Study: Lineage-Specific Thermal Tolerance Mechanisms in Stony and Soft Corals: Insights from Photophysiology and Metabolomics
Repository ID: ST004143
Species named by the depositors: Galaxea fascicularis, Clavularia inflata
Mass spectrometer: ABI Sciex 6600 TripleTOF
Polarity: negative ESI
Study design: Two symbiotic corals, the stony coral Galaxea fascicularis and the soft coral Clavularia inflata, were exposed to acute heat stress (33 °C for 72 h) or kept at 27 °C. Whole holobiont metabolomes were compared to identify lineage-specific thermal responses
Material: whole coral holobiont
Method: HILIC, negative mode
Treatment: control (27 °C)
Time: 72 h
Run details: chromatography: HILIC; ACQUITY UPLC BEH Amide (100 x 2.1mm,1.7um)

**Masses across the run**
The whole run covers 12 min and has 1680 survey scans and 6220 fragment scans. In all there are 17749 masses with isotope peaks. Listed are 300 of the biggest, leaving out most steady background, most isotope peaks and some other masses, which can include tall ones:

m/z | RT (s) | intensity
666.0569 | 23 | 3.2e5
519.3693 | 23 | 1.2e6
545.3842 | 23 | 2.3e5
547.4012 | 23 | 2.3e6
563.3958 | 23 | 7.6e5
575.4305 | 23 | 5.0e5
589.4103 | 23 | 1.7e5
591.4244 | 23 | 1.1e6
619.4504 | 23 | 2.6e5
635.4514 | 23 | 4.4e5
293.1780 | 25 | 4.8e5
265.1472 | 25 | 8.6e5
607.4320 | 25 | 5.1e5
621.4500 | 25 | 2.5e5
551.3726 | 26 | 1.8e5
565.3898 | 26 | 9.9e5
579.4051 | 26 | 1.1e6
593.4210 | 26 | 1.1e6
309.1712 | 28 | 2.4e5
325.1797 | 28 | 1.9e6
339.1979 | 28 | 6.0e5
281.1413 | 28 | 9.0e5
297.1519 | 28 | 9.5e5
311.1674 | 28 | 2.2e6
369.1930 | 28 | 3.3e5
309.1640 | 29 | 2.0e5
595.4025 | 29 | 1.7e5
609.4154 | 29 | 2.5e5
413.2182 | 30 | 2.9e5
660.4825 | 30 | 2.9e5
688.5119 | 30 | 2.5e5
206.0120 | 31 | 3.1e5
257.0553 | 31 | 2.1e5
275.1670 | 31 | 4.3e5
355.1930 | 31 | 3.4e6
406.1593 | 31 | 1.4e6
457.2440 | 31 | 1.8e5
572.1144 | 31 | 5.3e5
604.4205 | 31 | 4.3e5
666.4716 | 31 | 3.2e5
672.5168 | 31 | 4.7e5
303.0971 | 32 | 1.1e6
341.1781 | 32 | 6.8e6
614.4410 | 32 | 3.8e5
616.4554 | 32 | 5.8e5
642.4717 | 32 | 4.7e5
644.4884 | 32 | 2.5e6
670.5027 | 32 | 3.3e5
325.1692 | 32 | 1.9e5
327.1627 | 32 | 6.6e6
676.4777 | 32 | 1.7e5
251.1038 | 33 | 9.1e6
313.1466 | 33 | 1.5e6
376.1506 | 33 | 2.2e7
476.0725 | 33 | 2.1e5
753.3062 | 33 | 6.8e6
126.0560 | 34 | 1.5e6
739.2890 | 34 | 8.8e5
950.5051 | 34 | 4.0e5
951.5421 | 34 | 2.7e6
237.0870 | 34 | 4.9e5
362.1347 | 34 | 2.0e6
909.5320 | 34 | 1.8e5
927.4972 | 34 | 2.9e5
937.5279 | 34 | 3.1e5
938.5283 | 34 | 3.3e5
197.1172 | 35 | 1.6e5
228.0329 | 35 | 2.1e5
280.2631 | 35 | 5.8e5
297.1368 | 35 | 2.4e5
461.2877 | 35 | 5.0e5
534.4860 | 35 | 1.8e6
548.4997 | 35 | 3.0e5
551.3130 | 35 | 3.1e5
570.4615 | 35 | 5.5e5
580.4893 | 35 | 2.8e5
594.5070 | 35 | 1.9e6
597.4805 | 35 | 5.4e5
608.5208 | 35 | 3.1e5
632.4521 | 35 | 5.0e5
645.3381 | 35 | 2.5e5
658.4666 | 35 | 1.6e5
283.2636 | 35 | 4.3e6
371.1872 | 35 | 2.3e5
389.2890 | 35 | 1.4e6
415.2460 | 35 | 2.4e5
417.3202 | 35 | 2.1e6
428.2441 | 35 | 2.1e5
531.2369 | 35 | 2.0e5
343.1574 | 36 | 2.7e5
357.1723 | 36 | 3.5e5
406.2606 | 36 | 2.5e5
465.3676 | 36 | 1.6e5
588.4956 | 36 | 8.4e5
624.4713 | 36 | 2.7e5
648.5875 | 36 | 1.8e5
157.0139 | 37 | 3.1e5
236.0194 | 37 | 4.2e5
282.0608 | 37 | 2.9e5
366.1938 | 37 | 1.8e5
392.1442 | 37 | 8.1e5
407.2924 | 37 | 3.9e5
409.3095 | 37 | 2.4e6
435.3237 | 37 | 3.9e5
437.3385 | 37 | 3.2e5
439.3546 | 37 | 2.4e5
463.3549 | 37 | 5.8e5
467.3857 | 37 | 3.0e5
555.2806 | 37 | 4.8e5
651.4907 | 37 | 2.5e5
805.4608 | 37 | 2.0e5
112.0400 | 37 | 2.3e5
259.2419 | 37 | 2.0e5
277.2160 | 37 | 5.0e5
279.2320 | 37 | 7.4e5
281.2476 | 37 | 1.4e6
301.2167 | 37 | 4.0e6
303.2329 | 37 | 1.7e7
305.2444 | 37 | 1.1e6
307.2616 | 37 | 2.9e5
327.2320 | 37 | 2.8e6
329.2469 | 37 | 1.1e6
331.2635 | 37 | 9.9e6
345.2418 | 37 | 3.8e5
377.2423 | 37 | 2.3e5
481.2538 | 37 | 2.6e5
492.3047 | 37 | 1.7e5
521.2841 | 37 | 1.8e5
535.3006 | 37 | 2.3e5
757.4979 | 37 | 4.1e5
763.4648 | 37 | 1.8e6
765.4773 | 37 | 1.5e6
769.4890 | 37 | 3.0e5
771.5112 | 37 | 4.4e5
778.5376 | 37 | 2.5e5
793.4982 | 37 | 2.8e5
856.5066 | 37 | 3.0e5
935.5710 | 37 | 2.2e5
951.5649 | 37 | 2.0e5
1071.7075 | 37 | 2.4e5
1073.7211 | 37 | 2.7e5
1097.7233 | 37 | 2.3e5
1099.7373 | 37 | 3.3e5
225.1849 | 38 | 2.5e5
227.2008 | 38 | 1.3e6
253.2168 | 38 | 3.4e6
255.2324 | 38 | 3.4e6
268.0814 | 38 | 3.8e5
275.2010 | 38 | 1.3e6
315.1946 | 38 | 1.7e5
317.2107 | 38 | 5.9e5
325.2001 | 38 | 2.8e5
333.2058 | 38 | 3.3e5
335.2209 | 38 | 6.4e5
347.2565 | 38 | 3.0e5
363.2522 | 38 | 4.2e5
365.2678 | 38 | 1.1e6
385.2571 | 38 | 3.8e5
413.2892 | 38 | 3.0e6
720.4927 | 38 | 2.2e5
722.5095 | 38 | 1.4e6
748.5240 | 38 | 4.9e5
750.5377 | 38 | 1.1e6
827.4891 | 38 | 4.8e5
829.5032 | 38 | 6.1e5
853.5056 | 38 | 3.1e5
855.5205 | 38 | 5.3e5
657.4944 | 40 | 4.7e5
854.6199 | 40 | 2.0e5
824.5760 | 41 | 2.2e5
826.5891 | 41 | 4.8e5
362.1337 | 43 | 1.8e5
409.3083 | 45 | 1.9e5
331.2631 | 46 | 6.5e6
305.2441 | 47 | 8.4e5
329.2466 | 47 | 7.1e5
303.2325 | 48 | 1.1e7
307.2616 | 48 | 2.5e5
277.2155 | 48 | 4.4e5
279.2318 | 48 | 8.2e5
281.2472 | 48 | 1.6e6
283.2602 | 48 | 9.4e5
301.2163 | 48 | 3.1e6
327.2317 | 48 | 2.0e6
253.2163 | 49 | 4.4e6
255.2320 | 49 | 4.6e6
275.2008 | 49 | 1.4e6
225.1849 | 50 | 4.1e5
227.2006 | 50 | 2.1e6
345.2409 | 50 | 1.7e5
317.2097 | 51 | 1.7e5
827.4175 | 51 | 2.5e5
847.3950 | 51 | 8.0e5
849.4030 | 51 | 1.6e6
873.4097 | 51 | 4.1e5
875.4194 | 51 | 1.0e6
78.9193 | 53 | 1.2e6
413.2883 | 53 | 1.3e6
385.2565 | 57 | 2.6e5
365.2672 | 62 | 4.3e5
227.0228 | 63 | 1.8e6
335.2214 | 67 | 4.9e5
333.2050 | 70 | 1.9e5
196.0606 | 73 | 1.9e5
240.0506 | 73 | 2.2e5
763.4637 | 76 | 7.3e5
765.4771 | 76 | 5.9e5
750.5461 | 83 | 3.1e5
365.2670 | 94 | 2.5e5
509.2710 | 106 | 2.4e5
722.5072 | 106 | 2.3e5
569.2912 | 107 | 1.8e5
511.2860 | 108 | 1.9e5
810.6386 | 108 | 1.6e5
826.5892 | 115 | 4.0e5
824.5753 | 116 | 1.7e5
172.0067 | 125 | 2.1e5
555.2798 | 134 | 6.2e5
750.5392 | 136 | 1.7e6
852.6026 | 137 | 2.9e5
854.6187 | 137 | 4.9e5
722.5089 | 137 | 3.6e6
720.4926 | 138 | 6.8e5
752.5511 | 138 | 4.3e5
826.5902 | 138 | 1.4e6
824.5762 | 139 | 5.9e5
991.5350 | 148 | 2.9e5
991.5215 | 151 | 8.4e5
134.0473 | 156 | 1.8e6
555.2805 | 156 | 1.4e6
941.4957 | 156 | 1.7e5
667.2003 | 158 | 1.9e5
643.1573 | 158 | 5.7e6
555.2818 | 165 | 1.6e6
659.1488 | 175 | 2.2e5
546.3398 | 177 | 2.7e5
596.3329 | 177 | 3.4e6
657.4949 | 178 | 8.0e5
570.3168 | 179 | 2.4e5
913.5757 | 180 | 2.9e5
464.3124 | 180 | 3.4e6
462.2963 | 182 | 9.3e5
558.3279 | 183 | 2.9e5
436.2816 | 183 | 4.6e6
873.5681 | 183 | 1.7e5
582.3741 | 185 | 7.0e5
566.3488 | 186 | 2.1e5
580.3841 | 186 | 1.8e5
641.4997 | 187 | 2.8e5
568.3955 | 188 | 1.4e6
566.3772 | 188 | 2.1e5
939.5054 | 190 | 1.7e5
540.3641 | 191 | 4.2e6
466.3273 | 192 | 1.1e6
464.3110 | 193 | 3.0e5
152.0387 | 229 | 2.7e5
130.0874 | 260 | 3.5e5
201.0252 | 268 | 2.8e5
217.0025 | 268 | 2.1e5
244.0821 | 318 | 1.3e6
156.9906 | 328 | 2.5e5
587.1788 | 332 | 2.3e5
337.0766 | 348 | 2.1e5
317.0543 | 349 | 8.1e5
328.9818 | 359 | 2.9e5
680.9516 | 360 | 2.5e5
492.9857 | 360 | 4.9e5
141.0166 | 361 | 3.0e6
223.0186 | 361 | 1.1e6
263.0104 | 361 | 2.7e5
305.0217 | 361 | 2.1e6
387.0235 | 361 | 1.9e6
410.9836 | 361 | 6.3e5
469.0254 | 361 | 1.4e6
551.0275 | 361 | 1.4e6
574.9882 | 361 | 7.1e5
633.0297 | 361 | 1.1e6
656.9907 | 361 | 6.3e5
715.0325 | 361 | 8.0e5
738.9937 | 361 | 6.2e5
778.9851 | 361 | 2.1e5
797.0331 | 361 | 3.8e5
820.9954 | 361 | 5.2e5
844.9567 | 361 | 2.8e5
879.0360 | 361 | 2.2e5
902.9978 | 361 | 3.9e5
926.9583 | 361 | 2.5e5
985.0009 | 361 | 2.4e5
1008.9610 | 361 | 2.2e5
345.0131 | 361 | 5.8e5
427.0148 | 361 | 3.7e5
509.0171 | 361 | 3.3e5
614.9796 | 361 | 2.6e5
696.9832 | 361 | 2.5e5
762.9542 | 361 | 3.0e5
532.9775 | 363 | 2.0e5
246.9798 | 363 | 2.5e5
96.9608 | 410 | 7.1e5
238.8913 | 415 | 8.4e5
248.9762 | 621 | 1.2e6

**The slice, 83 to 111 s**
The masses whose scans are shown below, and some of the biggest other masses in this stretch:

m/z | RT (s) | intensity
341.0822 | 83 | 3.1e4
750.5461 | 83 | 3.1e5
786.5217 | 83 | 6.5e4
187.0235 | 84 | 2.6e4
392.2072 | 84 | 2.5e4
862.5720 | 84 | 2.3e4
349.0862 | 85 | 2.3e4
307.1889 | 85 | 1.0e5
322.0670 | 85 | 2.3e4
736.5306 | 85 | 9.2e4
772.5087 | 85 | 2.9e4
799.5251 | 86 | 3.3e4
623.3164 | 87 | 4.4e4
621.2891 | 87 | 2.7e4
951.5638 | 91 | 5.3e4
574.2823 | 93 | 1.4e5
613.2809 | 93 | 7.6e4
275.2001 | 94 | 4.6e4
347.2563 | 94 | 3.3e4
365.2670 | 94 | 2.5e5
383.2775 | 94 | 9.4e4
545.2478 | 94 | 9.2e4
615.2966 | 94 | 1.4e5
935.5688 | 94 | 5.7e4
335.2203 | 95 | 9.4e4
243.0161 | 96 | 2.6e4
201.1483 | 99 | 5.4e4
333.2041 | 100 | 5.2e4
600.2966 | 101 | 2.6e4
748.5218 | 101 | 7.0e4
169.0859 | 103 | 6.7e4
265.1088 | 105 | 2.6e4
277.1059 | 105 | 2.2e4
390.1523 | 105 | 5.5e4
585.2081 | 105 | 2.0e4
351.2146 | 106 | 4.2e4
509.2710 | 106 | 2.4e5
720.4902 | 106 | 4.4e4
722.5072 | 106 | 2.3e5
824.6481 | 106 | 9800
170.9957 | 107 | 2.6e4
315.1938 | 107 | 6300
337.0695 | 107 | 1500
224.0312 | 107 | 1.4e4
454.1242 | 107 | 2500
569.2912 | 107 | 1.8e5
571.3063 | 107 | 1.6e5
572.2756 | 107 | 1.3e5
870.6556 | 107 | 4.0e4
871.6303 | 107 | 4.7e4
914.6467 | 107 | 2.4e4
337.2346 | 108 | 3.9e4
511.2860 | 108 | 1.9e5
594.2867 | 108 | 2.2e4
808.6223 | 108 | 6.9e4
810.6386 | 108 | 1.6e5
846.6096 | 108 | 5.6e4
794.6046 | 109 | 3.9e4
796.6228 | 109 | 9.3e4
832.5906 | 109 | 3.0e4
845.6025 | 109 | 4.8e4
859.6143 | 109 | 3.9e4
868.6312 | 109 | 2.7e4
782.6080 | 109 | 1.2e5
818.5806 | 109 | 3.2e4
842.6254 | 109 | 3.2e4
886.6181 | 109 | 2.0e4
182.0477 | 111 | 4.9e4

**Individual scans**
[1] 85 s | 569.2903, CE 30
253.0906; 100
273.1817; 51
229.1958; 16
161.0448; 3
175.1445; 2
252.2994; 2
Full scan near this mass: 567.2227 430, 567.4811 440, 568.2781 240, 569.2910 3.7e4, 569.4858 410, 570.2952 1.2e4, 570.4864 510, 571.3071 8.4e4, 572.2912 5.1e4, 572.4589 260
Assigned product ions: 253.0906 C9H17O8-, 229.1958 C17H25-. A weak lead: MGMG 18:5, C27H42O9, [M+CH3COO]-. (p = 0.57)

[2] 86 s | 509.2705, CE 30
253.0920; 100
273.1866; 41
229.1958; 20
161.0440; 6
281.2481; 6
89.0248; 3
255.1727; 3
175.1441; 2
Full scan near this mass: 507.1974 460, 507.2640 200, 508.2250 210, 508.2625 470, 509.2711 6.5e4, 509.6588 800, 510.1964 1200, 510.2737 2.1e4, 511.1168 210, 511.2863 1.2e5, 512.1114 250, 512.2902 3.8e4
Comes out with scan 1, and the two masses fit one molecule, C27H42O9, as [M+CH3COO]- there and [M-H]- here. Fragment formulas: 273.1866 C18H25O2-, 253.0920 C9H17O8-, 229.1958 C17H25-. Probably MGMG 18:5, C27H42O9, as [M-H]-. (p = 0.80)

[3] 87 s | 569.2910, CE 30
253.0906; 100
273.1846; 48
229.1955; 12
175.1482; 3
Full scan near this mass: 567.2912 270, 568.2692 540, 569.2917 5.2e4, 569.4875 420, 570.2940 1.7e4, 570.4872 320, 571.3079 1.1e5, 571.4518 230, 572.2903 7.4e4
Comes out with scan 2, and the two masses fit one molecule, C27H42O9, as [M-H]- there and [M+CH3COO]- here. Fragments: 273.1846 C18H25O2-, 253.0906 C9H17O8-. A weak lead: MGMG 18:5, C27H42O9, [M+CH3COO]-. (p = 0.57)

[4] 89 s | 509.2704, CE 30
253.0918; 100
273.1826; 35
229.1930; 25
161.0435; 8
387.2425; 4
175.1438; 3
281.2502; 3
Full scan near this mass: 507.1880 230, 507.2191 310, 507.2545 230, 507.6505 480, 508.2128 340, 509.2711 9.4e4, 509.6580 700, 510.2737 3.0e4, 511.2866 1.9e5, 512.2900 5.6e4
Comes out with scan 1, and the two masses fit one molecule, C27H42O9, as [M+CH3COO]- there and [M-H]- here. Probably MGMG 18:5, C27H42O9, as [M-H]-. (p = 0.80)

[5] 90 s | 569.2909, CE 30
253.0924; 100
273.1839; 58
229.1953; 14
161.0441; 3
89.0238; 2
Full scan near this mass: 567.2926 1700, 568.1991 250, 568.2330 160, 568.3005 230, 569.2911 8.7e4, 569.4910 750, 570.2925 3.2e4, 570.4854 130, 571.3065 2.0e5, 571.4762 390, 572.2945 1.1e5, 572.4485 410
Elutes with scan 2, and the two masses fit one molecule, C27H42O9, as [M-H]- there and [M+CH3COO]- here. Fragments: 273.1839 C18H25O2-, 253.0924 C9H17O8-. A weak lead: MGMG 18:5, C27H42O9, [M+CH3COO]-. (p = 0.57)

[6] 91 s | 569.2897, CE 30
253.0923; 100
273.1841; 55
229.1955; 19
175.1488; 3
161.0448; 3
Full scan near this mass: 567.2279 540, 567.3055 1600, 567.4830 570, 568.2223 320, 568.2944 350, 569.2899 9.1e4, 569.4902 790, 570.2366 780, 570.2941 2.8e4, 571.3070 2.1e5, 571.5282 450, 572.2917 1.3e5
Comes out with scan 2, and the two masses fit one molecule, C27H42O9, as [M-H]- there and [M+CH3COO]- here. Fragments: 273.1841 C18H25O2-, 253.0923 C9H17O8-, 229.1955 C17H25-. A weak lead: MGMG 18:5, C27H42O9, [M+CH3COO]-. (p = 0.57)

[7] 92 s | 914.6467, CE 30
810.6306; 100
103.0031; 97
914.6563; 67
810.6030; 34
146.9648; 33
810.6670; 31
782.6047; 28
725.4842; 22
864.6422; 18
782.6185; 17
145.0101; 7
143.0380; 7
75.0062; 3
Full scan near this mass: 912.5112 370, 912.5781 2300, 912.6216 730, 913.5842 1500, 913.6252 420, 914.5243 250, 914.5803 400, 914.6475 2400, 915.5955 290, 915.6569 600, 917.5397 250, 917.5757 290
Neutral losses: C5H8O4 to 782.6047. Low-mass fragments fit 103.0031 C3H3O4-. No formula scored well. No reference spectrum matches.

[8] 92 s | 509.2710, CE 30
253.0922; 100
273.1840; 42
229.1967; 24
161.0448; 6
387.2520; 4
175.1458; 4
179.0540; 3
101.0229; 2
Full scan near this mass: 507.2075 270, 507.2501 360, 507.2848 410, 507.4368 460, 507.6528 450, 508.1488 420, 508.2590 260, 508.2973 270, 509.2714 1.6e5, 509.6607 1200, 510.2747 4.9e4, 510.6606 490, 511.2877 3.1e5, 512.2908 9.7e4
Elutes with scan 1, and the two masses fit one molecule, C27H42O9, as [M+CH3COO]- there and [M-H]- here. Fragment formulas: 273.1840 C18H25O2-, 253.0922 C9H17O8-, 229.1967 C17H25-, 161.0448 C6H9O5-. Probably MGMG 18:5, C27H42O9, as [M-H]-. (p = 0.80)

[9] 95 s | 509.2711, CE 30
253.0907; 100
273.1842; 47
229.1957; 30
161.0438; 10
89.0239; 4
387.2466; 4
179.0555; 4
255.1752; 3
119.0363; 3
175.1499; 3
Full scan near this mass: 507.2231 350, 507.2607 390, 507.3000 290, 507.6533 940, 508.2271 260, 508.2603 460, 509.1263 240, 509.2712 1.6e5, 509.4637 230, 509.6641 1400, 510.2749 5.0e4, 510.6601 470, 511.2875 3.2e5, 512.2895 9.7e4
Elutes with scan 1, and the two masses fit one molecule, C27H42O9, as [M+CH3COO]- there and [M-H]- here. Fragment formulas: 273.1842 C18H25O2-, 253.0907 C9H17O8-, 229.1957 C17H25-, 161.0438 C6H9O5-. Probably MGMG 18:5, C27H42O9, as [M-H]-. (p = 0.80)

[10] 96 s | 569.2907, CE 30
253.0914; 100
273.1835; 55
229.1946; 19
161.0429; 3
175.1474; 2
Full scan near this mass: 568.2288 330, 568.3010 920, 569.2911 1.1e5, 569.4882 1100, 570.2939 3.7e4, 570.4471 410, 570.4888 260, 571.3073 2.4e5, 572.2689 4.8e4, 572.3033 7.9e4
Appears at about the same time as scan 2, and together they fit one molecule, C27H42O9, as [M-H]- there and [M+CH3COO]- here. Fragments: 273.1835 C18H25O2-, 253.0914 C9H17O8-, 229.1946 C17H25-. A weak lead: MGMG 18:5, C27H42O9, [M+CH3COO]-. (p = 0.57)

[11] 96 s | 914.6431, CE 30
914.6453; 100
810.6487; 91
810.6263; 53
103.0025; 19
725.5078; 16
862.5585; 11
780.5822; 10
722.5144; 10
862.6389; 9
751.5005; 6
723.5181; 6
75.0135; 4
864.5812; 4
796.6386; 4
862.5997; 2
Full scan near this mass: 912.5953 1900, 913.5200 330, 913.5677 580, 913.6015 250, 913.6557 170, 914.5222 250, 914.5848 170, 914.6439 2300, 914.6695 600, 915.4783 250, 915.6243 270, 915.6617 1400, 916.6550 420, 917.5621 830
Ion formula probably C50H93NO11P-. This ion alone may not settle the call. (p = 0.75)

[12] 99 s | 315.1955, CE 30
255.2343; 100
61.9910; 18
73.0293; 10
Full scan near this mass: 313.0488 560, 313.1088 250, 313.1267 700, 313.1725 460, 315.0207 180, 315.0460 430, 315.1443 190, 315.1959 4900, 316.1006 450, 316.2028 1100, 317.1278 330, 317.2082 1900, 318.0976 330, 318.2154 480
Ion formula probably C20H27O3-. Some main peaks are unassigned, so the spectrum may be mixed.

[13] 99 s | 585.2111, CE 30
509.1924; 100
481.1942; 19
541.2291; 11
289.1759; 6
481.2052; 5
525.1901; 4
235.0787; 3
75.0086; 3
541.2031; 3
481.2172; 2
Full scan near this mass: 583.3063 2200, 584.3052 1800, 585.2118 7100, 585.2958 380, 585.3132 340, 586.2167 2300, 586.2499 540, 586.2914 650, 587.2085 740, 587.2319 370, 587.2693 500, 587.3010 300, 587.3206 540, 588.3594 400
Tentative formulas, best first: C22H37N2O16-, score 0.30. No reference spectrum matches.

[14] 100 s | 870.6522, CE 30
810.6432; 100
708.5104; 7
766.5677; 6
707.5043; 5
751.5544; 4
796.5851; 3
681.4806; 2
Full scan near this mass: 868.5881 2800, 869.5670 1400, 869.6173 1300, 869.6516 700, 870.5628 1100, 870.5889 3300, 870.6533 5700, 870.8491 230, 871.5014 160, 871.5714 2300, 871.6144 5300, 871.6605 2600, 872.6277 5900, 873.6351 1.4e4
Ion formula probably C49H92NO11-. (p = 0.72)

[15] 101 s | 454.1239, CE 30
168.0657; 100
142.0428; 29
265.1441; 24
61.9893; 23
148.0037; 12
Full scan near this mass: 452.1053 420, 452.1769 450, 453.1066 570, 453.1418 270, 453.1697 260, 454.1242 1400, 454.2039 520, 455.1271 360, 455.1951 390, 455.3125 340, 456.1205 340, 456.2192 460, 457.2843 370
Tentative formulas, best first: C22H20N3O8-, score 0.19; C25H19F3NO4-, score 0.08. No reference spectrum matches.

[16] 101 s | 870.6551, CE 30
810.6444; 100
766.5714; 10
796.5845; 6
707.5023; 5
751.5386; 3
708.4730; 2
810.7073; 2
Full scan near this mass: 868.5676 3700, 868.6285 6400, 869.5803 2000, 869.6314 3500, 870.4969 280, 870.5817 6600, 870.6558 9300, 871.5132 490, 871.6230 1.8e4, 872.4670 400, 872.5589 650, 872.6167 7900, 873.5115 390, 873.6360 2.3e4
Peaks explained: 810.6444 C47H88NO9-, 796.5845 C45H82NO10-. Ion formula probably C49H92NO11-. (p = 0.72)

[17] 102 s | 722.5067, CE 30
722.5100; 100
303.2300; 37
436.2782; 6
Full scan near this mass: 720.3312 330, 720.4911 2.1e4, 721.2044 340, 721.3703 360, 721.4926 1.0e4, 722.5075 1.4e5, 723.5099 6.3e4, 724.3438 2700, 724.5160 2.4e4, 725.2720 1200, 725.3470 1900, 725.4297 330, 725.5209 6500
Assigned product ions: 436.2782 C21H43NO6P-, 303.2300 C20H31O2-. C41H73NO7P-; most likely C41H74NO7P as [M-H]-. No structure assigned. (p = 0.98) Likely class: Glycerophospholipids.

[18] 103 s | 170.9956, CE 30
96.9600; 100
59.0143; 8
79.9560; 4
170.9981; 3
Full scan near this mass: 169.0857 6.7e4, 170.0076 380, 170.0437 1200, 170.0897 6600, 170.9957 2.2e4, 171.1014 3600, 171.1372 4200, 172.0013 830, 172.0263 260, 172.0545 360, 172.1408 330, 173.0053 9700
Assigned product ions: 96.9600 HO4S-, 59.0143 C2H3O2-. Ion formula C3H7O6S-; adduct and structure open. (p = 1.00) Likely class: Organic sulfuric acids and derivatives.

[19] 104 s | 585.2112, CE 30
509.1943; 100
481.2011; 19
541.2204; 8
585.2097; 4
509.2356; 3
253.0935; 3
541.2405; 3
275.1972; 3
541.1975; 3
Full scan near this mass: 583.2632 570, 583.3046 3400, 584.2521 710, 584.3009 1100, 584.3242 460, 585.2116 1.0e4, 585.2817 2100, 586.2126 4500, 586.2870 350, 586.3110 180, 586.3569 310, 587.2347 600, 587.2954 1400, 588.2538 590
Tentative formulas, best first: C22H37N2O16-, score 0.23. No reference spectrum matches.

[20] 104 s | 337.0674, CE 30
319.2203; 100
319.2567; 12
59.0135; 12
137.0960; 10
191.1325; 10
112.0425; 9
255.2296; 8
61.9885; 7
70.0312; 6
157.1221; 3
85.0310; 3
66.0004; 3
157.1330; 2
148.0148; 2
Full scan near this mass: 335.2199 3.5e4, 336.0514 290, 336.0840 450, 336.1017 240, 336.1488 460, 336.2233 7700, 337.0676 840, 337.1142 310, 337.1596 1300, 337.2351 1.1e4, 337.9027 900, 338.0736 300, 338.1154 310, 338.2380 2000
Low-mass fragments fit 70.0312 C3H4NO-, 59.0135 C2H3O2-. No formula scored well. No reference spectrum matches. The spectrum may be mixed.

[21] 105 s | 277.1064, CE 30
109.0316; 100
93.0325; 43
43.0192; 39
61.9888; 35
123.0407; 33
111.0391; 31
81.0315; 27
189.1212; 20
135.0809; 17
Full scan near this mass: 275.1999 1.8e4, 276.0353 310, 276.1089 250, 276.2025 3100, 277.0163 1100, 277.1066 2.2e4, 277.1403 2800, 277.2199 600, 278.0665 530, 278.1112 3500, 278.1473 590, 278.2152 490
Assigned product ions: 135.0809 C9H11O-, 93.0325 C6H5O-, 43.0192 C2H3O-. Ion formula probably C15H17O5-. Some main peaks are unassigned, so the spectrum may be mixed.

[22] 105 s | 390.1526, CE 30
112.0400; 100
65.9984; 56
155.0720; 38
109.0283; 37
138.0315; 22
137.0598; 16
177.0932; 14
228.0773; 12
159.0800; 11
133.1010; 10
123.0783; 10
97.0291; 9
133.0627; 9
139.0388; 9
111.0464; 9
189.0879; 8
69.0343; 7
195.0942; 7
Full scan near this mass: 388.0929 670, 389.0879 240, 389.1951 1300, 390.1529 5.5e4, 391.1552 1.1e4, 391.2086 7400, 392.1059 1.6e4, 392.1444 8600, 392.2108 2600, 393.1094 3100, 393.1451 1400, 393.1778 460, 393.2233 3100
Peaks explained: 155.0720 C8H11O3-, 112.0400 C5H6NO2-, 65.9984 C3NO-. C20H24NO7-; most likely C20H25NO7 as [M-H]-. No structure assigned. (p = 0.91)

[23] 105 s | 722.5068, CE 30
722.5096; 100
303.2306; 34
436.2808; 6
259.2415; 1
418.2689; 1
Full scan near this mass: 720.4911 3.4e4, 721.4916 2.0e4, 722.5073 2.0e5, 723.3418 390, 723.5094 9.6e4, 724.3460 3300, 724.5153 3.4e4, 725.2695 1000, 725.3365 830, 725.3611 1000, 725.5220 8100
Assigned product ions: 436.2808 C21H43NO6P-, 303.2306 C20H31O2-. C41H73NO7P-; most likely C41H74NO7P as [M-H]-. No structure assigned. (p = 0.99)

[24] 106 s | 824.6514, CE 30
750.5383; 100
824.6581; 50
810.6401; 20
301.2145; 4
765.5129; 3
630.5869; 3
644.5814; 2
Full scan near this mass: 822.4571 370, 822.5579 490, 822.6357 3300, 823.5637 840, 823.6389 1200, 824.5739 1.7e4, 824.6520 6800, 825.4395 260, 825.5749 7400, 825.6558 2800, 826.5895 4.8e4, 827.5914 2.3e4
Ion formula probably C48H90NO9-. This ion alone may not settle the call. Some main peaks are unassigned, so the spectrum may be mixed. The spectrum may be mixed.

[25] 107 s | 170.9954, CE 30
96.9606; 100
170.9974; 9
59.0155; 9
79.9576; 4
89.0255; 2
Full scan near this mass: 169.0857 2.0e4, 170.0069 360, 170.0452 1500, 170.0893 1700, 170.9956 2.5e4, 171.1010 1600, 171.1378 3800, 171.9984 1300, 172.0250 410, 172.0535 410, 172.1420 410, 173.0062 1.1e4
Fragments: 96.9606 HO4S-, 59.0155 C2H3O2-. Ion formula probably C3H7O6S-. (p = 0.82)

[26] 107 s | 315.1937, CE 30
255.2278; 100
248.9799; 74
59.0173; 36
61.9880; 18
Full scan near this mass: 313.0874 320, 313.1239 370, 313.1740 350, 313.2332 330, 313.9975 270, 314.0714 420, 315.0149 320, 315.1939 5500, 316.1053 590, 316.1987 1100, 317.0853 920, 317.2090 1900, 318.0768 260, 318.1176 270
Ion formula C20H27O3-; adduct and structure open. A better scan would help confirm this. Some main peaks are unassigned, so the spectrum may be mixed.

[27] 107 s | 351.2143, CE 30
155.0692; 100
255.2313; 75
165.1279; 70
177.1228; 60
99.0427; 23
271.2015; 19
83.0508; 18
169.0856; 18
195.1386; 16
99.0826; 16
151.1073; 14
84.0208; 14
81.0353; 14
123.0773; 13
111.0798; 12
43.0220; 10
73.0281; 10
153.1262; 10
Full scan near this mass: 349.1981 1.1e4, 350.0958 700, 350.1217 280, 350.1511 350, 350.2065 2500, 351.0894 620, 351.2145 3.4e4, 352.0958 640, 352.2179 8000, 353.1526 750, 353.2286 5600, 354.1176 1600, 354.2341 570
Assigned product ions: 195.1386 C12H19O2-, 169.0856 C9H13O3-, 165.1279 C11H17O-, 155.0692 C8H11O3-, 99.0826 C6H11O-, 83.0508 C5H7O-. Ion formula probably C20H31O5-. (p = 0.74).
Chance of each structure for C20H32O5 [M-H]-:
0.20 CCCCCC1C(O)CC(=O)C1C=CC(O)CC=CCCCC(=O)O
0.80 something else

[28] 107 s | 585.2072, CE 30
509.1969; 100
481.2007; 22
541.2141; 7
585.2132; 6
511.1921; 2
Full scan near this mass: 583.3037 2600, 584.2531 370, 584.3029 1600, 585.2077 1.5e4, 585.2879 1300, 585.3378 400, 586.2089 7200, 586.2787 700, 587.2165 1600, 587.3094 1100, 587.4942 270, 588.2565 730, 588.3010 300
Tentative formulas, best first: C27H38O12P-, score 0.49. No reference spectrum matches.

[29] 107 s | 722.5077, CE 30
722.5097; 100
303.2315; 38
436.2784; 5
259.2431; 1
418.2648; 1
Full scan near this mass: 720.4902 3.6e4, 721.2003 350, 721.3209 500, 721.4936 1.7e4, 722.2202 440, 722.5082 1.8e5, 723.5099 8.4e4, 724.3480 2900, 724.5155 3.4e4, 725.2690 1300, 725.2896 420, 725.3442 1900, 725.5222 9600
Assigned product ions: 436.2784 C21H43NO6P-, 303.2315 C20H31O2-. C41H73NO7P-; most likely C41H74NO7P as [M-H]-. No structure assigned. (p = 0.99)

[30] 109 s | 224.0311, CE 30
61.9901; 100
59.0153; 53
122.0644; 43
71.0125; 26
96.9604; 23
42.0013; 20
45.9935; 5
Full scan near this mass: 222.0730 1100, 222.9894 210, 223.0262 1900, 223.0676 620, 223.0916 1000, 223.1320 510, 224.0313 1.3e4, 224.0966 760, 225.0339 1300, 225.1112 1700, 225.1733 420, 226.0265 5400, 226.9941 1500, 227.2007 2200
Ion formula probably C7H11ClNO5-. A better scan would help confirm this. (p = 0.70)

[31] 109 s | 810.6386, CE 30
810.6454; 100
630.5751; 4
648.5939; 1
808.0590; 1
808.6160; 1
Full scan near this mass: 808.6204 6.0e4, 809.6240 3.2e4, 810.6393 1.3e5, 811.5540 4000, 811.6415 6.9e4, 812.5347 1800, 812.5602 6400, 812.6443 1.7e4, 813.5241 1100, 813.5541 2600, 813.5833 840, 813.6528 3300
Comes out with scan 14, and together they fit one molecule, C47H89NO9, as [M+CH3COO]- there and [M-H]- here. Lipid HexCer 41:2;O3 (C47H89NO9, [M-H]-); chains and positions are not fixed. (p = 0.98)

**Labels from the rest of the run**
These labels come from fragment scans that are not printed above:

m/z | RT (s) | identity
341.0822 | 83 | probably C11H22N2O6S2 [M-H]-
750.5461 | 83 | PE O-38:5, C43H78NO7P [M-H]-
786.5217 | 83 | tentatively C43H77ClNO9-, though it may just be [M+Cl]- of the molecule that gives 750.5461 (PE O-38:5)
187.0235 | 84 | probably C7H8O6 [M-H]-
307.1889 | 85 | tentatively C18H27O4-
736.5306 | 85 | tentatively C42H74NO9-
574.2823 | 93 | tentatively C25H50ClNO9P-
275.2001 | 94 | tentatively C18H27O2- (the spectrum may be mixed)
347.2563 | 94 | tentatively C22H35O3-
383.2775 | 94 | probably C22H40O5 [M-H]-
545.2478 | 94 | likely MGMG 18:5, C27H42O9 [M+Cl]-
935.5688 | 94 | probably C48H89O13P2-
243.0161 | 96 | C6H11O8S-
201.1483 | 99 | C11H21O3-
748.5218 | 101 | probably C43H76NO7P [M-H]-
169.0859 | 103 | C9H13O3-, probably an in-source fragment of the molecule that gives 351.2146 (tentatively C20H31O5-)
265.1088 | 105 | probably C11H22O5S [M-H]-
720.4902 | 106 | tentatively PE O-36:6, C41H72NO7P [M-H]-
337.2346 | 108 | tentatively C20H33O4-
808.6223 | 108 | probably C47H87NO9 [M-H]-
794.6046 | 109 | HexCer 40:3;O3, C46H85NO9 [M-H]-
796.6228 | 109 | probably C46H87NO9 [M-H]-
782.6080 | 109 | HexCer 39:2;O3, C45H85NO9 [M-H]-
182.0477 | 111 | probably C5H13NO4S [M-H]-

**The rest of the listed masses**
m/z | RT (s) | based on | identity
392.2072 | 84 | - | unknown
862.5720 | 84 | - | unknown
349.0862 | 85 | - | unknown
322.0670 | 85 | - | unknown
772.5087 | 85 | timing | probably [M+Cl]- of the molecule that gives 736.5306 (tentatively C42H75NO9)
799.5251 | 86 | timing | probably [M+NO3]- of the molecule that gives 736.5306 (tentatively C42H75NO9)
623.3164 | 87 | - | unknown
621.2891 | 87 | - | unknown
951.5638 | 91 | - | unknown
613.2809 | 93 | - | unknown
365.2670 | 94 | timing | probably [M-H-H2O]- of the molecule that gives 383.2775 (C22H40O5)
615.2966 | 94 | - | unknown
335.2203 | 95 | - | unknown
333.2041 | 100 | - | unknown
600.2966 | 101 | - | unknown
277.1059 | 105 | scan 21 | tentatively C15H17O5- (the spectrum may be mixed)
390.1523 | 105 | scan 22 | probably C20H25NO7 [M-H]-
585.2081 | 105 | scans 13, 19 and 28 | unknown
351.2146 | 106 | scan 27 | tentatively C20H31O5-
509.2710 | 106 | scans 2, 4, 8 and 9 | likely MGMG 18:5, C27H42O9 [M-H]-
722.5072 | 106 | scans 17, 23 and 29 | probably C41H74NO7P [M-H]-
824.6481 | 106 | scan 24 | tentatively C48H90NO9- (the spectrum may be mixed)
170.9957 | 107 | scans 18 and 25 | C3H7O6S-
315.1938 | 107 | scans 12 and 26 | tentatively C20H27O3- (the spectrum may be mixed)
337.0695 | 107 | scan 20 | unknown
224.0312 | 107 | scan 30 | tentatively C7H11ClNO5-
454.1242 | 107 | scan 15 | unknown
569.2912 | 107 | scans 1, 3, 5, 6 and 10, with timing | probably [M+CH3COO]- of the molecule that gives 509.2710 (likely MGMG 18:5)
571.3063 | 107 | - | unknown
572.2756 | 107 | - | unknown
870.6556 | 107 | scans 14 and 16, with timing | probably [M+CH3COO]- of the molecule that gives 810.6386 (HexCer 41:2;O3)
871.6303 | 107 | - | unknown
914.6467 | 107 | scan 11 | tentatively C50H93NO11P-
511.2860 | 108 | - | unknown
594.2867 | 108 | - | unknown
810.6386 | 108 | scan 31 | HexCer 41:2;O3, C47H89NO9 [M-H]-
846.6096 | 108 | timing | probably [M+Cl]- of the molecule that gives 810.6386 (HexCer 41:2;O3)
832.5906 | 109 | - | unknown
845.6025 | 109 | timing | probably [M+NO3]- of the molecule that gives 782.6080 (HexCer 39:2;O3)
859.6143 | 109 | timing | probably [M+NO3]- of the molecule that gives 796.6228 (C46H87NO9)
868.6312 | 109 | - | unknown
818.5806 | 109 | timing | probably [M+Cl]- of the molecule that gives 782.6080 (HexCer 39:2;O3)
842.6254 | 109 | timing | probably [M+CH3COO]- of the molecule that gives 782.6080 (HexCer 39:2;O3)
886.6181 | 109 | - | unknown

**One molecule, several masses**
- At 85 s, 3 masses probably come from one molecule, C42H75NO9: 736.5306 [M-H]-, 772.5087 [M+Cl]- and 799.5251 [M+NO3]-.
- At 94 s, 2 masses probably come from one molecule, C22H40O5: 383.2775 [M-H]- and 365.2670 [M-H-H2O]-.
- At 106 s, 2 masses probably come from one molecule, likely MGMG 18:5 (C27H42O9): 509.2710 [M-H]- and 569.2912 [M+CH3COO]-.
- At 108 s, 3 masses probably come from one molecule, HexCer 41:2;O3 (C47H89NO9): 810.6386 [M-H]-, 870.6556 [M+CH3COO]- and 846.6096 [M+Cl]-.
- At 109 s, 2 masses probably come from one molecule, C46H87NO9: 796.6228 [M-H]- and 859.6143 [M+NO3]-.
- At 109 s, 4 masses probably come from one molecule, HexCer 39:2;O3 (C45H85NO9): 782.6080 [M-H]-, 842.6254 [M+CH3COO]-, 818.5806 [M+Cl]- and 845.6025 [M+NO3]-.